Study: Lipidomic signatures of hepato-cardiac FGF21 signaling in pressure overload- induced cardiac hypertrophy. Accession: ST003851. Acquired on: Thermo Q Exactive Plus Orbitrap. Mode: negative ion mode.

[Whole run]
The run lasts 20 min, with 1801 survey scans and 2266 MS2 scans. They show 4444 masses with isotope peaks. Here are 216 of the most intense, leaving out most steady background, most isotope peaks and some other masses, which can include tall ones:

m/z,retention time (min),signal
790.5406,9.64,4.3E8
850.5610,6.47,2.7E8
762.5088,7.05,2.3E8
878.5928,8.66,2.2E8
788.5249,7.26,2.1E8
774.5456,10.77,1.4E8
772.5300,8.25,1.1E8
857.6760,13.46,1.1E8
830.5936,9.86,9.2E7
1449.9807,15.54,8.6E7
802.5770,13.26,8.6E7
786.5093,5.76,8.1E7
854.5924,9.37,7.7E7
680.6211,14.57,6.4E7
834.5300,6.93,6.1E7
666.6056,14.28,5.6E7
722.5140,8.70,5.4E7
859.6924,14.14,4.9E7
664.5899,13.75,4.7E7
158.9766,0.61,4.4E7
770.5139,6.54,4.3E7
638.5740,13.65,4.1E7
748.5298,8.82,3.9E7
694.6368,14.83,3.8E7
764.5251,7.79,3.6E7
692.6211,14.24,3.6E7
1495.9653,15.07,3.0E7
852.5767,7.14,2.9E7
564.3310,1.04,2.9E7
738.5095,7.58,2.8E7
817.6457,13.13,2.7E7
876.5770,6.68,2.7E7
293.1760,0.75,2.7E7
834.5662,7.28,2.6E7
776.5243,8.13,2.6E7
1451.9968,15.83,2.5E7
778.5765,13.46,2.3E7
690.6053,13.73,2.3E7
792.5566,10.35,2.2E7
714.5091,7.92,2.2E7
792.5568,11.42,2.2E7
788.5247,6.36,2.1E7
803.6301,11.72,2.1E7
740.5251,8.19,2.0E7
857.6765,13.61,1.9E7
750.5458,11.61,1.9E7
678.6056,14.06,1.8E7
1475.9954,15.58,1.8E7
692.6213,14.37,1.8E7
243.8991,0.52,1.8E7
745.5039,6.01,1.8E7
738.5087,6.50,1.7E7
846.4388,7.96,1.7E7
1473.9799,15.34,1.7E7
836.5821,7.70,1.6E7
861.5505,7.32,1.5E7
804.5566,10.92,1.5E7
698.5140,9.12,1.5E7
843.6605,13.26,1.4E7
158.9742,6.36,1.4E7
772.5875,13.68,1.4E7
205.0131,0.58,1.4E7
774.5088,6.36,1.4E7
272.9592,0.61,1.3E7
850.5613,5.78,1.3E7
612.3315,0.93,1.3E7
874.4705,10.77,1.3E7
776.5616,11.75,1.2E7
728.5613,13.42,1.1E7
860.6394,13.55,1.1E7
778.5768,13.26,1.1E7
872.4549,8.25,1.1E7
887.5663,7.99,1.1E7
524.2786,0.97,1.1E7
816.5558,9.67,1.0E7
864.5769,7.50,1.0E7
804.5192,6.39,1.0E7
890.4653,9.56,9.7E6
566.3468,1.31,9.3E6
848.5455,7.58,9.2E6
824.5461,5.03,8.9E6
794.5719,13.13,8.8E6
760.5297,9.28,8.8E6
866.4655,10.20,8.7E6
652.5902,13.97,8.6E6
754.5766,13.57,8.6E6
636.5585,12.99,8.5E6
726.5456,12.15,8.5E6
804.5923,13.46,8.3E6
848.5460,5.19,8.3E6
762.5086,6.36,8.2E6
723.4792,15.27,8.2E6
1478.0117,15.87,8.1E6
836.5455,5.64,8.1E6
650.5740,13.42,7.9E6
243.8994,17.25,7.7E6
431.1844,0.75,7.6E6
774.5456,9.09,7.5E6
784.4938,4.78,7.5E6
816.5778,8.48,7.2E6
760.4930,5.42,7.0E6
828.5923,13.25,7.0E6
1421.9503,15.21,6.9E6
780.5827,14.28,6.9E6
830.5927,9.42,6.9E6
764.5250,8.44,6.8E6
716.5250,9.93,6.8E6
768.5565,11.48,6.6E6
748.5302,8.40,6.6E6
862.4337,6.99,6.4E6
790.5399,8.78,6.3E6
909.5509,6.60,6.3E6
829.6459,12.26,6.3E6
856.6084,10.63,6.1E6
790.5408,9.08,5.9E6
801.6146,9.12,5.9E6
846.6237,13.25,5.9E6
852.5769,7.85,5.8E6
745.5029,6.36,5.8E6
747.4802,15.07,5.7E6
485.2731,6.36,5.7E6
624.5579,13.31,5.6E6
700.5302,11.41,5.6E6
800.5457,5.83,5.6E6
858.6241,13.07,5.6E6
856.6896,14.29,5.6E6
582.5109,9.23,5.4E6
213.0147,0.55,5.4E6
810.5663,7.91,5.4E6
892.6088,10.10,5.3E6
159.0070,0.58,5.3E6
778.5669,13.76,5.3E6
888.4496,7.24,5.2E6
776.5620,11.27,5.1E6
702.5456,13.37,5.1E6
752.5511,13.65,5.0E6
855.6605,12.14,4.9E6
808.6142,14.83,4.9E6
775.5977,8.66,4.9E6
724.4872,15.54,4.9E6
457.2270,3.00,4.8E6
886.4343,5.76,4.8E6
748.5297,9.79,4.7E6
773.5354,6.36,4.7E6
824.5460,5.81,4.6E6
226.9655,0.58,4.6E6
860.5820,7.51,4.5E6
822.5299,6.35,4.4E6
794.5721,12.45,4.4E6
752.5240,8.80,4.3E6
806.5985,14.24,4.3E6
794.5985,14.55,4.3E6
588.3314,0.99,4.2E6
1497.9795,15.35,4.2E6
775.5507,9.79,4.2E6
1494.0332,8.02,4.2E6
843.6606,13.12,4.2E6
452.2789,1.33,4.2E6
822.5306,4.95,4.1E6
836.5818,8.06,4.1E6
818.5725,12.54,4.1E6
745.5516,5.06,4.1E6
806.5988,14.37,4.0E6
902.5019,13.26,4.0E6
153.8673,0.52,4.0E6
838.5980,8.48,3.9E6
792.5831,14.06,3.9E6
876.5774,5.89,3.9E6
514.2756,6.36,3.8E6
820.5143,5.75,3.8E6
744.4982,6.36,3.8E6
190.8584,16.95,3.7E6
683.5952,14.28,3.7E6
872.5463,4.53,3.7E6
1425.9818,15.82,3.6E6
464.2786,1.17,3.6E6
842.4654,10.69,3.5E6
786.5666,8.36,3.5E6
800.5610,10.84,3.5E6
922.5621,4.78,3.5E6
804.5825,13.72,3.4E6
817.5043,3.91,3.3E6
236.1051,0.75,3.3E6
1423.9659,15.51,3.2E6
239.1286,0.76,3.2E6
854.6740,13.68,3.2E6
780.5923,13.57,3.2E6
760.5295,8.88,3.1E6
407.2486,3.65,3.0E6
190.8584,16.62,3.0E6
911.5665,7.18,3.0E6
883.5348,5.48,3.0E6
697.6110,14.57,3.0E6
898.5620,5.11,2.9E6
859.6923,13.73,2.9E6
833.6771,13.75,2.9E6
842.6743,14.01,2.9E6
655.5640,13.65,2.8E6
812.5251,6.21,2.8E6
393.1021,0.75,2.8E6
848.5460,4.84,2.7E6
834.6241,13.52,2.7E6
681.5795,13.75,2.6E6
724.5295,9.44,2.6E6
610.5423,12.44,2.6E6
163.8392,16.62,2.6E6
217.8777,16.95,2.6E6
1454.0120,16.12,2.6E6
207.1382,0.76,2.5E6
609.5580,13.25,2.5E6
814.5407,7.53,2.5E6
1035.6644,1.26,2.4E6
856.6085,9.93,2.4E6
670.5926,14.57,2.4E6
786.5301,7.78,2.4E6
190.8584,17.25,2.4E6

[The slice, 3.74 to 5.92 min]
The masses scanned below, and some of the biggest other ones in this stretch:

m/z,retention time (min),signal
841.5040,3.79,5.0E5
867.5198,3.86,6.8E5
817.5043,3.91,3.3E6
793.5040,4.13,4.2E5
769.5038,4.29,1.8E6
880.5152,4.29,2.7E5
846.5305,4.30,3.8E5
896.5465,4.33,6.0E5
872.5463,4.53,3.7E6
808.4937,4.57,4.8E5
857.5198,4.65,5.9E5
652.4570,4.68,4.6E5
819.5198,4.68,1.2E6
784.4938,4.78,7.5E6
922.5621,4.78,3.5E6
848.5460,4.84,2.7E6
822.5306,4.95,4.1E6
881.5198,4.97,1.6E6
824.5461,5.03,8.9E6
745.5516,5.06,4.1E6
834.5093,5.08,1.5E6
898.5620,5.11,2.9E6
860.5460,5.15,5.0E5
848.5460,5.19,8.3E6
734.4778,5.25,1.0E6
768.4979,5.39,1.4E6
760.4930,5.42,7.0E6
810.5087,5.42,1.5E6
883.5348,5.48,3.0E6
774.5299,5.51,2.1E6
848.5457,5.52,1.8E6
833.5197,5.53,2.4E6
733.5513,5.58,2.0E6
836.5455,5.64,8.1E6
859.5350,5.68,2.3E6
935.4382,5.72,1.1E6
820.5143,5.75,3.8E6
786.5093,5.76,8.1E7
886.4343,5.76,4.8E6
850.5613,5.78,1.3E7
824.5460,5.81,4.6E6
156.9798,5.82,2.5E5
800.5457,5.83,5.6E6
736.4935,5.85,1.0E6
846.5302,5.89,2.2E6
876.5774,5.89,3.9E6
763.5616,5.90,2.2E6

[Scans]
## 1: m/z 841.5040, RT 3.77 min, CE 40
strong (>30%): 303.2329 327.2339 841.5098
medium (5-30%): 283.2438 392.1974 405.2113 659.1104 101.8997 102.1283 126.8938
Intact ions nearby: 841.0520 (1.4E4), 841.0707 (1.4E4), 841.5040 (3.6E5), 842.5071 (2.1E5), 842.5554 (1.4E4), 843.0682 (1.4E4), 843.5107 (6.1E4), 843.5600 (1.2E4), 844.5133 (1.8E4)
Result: Ion C48H74O10P-, likely [M-H]- of C48H75O10P; structure open. (p = 0.97). Class: Glycerophospholipids.
Annotated peaks: m/z 841.5098 C48H74O10P- precursor; m/z 303.2329 C20H31O2-; m/z 283.2438 C21H31-

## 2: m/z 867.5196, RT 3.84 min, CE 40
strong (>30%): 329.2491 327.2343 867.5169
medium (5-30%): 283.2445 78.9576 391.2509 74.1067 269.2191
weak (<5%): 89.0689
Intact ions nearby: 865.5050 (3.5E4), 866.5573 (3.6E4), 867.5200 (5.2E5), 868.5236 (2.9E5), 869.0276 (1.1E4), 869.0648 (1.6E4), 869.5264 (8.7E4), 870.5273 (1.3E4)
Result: Ion C50H76O10P-, likely [M-H]- of C50H77O10P; structure open. (p = 0.98). Class: Glycerophospholipids.
Annotated peaks: m/z 867.5169 C50H76O10P- precursor; m/z 329.2491 C22H33O2-

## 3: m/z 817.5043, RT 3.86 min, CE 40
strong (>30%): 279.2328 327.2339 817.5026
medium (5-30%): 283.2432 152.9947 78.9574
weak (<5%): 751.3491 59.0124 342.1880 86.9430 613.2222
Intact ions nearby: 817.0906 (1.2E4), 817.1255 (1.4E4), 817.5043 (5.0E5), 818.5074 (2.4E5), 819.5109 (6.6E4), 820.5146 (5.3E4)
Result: Fragments are those of a phosphatidylglycerol (or its isomer BMP). Mass fits PG 18:2_22:6, C46H75O10P, as [M-H]-.
Annotated peaks: m/z 817.5026 C46H74O10P- precursor; m/z 283.2432 C21H31-; m/z 279.2328 C18H31O2-

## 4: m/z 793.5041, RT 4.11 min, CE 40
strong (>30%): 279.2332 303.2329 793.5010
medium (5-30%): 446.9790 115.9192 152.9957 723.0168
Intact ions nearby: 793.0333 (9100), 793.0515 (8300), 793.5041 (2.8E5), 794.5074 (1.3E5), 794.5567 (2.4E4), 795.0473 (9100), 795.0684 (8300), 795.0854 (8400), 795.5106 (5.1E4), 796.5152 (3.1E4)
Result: Level 3: PG 18:2_20:4 | C44H75O10P | [M-H]-.
Annotated peaks: m/z 793.5010 C44H74O10P- precursor; m/z 303.2329 C20H31O2-; m/z 279.2332 C18H31O2-; m/z 152.9957 C3H6O5P-

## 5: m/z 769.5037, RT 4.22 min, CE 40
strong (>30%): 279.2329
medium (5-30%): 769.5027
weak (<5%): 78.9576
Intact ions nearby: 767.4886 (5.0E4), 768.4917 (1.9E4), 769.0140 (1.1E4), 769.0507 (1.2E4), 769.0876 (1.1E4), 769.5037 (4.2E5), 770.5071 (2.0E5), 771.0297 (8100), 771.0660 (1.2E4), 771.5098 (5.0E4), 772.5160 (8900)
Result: Lipid: PG 18:2_18:2 (C42H75O10P, [M-H]-).
Annotated peaks: m/z 769.5027 C42H74O10P- precursor; m/z 279.2329 C18H31O2-

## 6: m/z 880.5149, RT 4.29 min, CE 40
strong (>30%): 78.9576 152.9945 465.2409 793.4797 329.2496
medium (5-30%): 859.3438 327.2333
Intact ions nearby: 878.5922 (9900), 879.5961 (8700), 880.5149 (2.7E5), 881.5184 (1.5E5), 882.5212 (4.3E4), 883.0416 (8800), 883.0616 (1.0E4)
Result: [M-H]- of PS 22:5_22:6, C50H76NO10P (rule-based lipid annotation).
Annotated peaks: m/z 793.4797 C47H70O8P- loss of C3H5NO2; m/z 465.2409 C25H38O6P-; m/z 327.2333 C22H31O2-

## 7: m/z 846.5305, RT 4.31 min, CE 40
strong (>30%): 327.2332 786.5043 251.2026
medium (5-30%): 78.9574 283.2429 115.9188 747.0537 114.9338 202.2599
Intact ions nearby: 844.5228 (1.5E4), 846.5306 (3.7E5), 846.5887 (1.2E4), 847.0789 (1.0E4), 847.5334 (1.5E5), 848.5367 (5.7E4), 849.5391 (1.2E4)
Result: phosphatidylcholine; PC 16:2_22:6; C46H76NO8P; [M+HCOO]-.
Annotated peaks: m/z 327.2332 C22H31O2-; m/z 283.2429 C21H31-

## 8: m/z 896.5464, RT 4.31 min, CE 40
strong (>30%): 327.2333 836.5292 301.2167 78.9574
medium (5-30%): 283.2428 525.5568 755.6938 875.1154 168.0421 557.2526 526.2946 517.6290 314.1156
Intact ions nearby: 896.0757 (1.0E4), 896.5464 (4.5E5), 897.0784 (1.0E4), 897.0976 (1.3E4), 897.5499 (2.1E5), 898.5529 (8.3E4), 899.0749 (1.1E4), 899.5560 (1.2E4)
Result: Ion C51H79NO10P-, likely [M+HCOO]- of C50H78NO8P; structure open. (p = 0.95).
Annotated peaks: m/z 557.2526 C27H42O10P-; m/z 327.2333 C22H31O2-; m/z 314.1156 C14H21NO5P-; m/z 301.2167 C20H29O2-; m/z 283.2428 C21H31-; m/z 168.0421 C4H11NO4P-

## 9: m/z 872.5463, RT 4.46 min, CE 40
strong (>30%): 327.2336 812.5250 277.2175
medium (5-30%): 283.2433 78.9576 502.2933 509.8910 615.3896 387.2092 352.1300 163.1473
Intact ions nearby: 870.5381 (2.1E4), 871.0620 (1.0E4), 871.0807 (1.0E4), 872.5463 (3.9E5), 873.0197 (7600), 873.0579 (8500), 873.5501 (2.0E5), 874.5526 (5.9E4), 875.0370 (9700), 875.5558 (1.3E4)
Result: Level 3: PC 18:3_22:6 | C48H78NO8P | [M+HCOO]-.
Annotated peaks: m/z 812.5250 C47H75NO8P- loss of C2H4O2; m/z 502.2933 C25H45NO7P-; m/z 387.2092 C23H32O3P-; m/z 327.2336 C22H31O2-; m/z 283.2433 C21H31-; m/z 277.2175 C18H29O2-

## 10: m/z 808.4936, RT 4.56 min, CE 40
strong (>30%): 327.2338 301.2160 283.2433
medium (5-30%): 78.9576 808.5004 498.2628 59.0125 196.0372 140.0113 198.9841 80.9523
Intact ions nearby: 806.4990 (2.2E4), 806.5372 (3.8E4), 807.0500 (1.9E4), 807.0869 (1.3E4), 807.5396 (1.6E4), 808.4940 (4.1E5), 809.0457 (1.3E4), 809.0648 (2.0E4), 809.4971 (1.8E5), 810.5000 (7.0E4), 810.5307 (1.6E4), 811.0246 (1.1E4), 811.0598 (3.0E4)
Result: [M-H]- of PE 20:5_22:6, C47H72NO8P (rule-based lipid annotation).
Annotated peaks: m/z 808.5004 C47H71NO8P- precursor; m/z 498.2628 C25H41NO7P-; m/z 327.2338 C22H31O2-; m/z 283.2433 C21H31-; m/z 196.0372 C5H11NO5P-; m/z 140.0113 C2H7NO4P-

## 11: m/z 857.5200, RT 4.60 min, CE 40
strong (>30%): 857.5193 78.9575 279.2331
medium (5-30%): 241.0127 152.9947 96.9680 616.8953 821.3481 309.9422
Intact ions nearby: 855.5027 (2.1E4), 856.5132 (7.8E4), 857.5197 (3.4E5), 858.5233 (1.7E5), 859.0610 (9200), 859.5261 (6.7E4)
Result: PI 18:2_18:2, C45H79O13P, [M-H]-; phosphatidylinositol by its class-specific fragments. Double-bond positions are not determined.
Annotated peaks: m/z 857.5193 C45H78O13P- precursor; m/z 279.2331 C18H31O2-

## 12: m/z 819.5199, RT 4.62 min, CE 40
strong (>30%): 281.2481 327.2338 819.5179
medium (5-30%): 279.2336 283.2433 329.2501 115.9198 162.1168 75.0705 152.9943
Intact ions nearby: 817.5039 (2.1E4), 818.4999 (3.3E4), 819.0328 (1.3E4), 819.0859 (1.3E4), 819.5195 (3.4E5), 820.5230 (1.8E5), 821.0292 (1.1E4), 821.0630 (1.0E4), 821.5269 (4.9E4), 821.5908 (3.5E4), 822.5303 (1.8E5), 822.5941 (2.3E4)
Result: PG 18:1_22:6, C46H77O10P, [M-H]-; phosphatidylglycerol (or its isomer BMP) by its class-specific fragments.
Annotated peaks: m/z 819.5179 C46H76O10P- precursor; m/z 283.2433 C21H31-; m/z 281.2481 C18H33O2-; m/z 279.2336 C18H31O2-

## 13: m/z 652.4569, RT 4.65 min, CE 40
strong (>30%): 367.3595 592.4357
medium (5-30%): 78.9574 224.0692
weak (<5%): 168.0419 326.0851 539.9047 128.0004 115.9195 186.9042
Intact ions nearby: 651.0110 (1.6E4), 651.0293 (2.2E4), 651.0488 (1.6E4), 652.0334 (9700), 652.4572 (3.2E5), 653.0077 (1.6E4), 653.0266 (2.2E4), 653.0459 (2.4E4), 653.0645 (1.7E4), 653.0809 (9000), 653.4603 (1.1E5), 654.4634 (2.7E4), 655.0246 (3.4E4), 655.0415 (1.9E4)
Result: [M+HCOO]- of LPC 24:0, C32H66NO7P (rule-based lipid annotation).
Annotated peaks: m/z 592.4357 C31H63NO7P- loss of C2H4O2; m/z 224.0692 C7H15NO5P-

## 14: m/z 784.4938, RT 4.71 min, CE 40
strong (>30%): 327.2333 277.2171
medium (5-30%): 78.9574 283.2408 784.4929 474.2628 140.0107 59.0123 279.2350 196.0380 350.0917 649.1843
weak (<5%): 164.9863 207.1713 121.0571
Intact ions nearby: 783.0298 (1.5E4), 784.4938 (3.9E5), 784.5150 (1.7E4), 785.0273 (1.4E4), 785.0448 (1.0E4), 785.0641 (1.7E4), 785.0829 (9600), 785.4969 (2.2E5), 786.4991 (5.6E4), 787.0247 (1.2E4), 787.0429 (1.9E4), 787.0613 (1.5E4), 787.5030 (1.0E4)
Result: The fragments point to phosphatidylethanolamine: PE 18:3_22:6, C45H72NO8P, [M-H]-. Double-bond positions are not determined.
Annotated peaks: m/z 784.4929 C45H71NO8P- precursor; m/z 474.2628 C23H41NO7P-; m/z 327.2333 C22H31O2-; m/z 277.2171 C18H29O2-; m/z 196.0380 C5H11NO5P-

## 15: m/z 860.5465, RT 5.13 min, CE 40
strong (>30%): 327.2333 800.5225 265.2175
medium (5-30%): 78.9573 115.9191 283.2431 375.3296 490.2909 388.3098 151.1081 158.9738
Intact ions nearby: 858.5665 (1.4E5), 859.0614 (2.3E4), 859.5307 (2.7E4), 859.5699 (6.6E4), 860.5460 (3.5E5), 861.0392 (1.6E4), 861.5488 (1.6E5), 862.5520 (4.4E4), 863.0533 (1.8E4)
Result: phosphatidylcholine; PC 17:2_22:6; C47H78NO8P; [M+HCOO]-.
Annotated peaks: m/z 800.5225 C46H75NO8P- loss of C2H4O2; m/z 327.2333 C22H31O2-; m/z 283.2431 C21H31-; m/z 265.2175 C17H29O2-

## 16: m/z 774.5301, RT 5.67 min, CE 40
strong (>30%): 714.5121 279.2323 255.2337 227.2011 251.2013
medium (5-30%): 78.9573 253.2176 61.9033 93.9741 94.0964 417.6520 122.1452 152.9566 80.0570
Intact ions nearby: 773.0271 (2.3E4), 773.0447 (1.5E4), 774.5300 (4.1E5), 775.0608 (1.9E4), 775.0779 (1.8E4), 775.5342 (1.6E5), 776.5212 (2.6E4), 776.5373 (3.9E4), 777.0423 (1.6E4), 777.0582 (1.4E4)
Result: The ion is C41H77NO10P-. (p = 1.00).
Annotated peaks: m/z 279.2323 C18H31O2-; m/z 255.2337 C16H31O2-; m/z 253.2176 C16H29O2-; m/z 251.2013 C16H27O2-; m/z 227.2011 C14H27O2-

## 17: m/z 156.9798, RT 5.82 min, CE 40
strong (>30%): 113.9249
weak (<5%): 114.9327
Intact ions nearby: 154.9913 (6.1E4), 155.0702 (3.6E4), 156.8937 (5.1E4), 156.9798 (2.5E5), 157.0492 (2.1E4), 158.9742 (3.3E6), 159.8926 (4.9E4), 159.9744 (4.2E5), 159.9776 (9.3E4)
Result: Reads as inorganic or metal-containing ion. (p = 0.80)

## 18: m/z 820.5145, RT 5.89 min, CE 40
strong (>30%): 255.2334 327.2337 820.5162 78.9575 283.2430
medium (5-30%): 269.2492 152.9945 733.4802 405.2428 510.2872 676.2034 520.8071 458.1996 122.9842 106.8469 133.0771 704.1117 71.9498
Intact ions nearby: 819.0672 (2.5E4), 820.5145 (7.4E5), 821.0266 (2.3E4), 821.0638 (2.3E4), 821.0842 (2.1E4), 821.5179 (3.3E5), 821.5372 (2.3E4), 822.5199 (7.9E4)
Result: phosphatidylserine; PS 17:0_22:6; C45H76NO10P; [M-H]-.
Annotated peaks: m/z 820.5162 C45H75NO10P- precursor; m/z 733.4802 C42H70O8P- loss of C3H5NO2; m/z 510.2872 C30H40NO6-; m/z 405.2428 C27H33O3-; m/z 327.2337 C22H31O2-; m/z 283.2430 C21H31-; m/z 269.2492 C17H33O2-; m/z 255.2334 C16H31O2-; m/z 122.9842 C2H4O4P-

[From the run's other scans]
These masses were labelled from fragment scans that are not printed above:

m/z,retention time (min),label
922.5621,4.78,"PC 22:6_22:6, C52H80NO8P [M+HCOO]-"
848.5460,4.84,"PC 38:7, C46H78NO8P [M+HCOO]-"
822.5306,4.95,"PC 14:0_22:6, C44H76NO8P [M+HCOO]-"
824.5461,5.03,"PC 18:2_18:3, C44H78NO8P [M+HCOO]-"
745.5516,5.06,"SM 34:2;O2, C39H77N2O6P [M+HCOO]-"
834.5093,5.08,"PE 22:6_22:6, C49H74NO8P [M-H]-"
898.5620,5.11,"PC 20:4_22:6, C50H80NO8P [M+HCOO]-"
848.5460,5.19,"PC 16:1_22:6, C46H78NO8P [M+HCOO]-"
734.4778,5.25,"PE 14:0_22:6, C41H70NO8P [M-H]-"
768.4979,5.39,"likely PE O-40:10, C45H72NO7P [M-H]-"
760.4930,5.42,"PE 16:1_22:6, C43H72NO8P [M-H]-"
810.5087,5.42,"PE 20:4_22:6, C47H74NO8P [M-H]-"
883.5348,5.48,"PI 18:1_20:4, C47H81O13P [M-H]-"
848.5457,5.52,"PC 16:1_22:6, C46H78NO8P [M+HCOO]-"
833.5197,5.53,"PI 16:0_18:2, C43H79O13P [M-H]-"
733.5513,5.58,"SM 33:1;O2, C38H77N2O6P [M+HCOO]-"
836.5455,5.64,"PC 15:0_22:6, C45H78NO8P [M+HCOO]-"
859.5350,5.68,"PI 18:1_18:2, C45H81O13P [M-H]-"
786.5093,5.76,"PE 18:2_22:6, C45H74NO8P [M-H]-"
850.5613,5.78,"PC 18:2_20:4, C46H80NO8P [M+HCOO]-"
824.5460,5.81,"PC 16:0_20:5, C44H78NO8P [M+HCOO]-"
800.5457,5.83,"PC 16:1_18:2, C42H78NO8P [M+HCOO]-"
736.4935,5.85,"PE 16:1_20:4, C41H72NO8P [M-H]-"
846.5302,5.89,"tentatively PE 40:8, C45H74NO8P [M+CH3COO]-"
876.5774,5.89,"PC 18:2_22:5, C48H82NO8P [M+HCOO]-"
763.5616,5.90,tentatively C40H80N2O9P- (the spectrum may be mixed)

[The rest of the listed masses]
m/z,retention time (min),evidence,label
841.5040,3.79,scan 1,probably C48H75O10P [M-H]-
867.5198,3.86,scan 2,probably C50H77O10P [M-H]-
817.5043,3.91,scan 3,"PG 18:2_22:6 or its isomer BMP, C46H75O10P [M-H]-"
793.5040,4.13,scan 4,"PG 18:2_20:4 or its isomer BMP, C44H75O10P [M-H]-"
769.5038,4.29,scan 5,"PG 18:2_18:2 or its isomer BMP, C42H75O10P [M-H]-"
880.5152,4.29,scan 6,"PS 22:5_22:6, C50H76NO10P [M-H]-"
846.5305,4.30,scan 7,"PC 16:2_22:6, C46H76NO8P [M+HCOO]-"
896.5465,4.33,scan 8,probably C50H78NO8P [M+HCOO]-
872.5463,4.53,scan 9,"PC 18:3_22:6, C48H78NO8P [M+HCOO]-"
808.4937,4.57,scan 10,"PE 20:5_22:6, C47H72NO8P [M-H]-"
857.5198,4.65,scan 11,"PI 18:2_18:2, C45H79O13P [M-H]-"
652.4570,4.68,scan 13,"LPC 24:0, C32H66NO7P [M+HCOO]-"
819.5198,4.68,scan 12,"PG 18:1_22:6 or its isomer BMP, C46H77O10P [M-H]-"
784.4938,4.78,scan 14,"PE 18:3_22:6, C45H72NO8P [M-H]-"
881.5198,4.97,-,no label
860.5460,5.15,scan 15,"PC 17:2_22:6, C47H78NO8P [M+HCOO]-"
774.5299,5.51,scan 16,C41H77NO10P-
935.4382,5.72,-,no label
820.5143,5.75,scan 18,"PS 17:0_22:6, C45H76NO10P [M-H]-"
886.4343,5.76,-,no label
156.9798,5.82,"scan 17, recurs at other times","probably an inorganic or metal-containing ion (perhaps background, or a peak's tail)"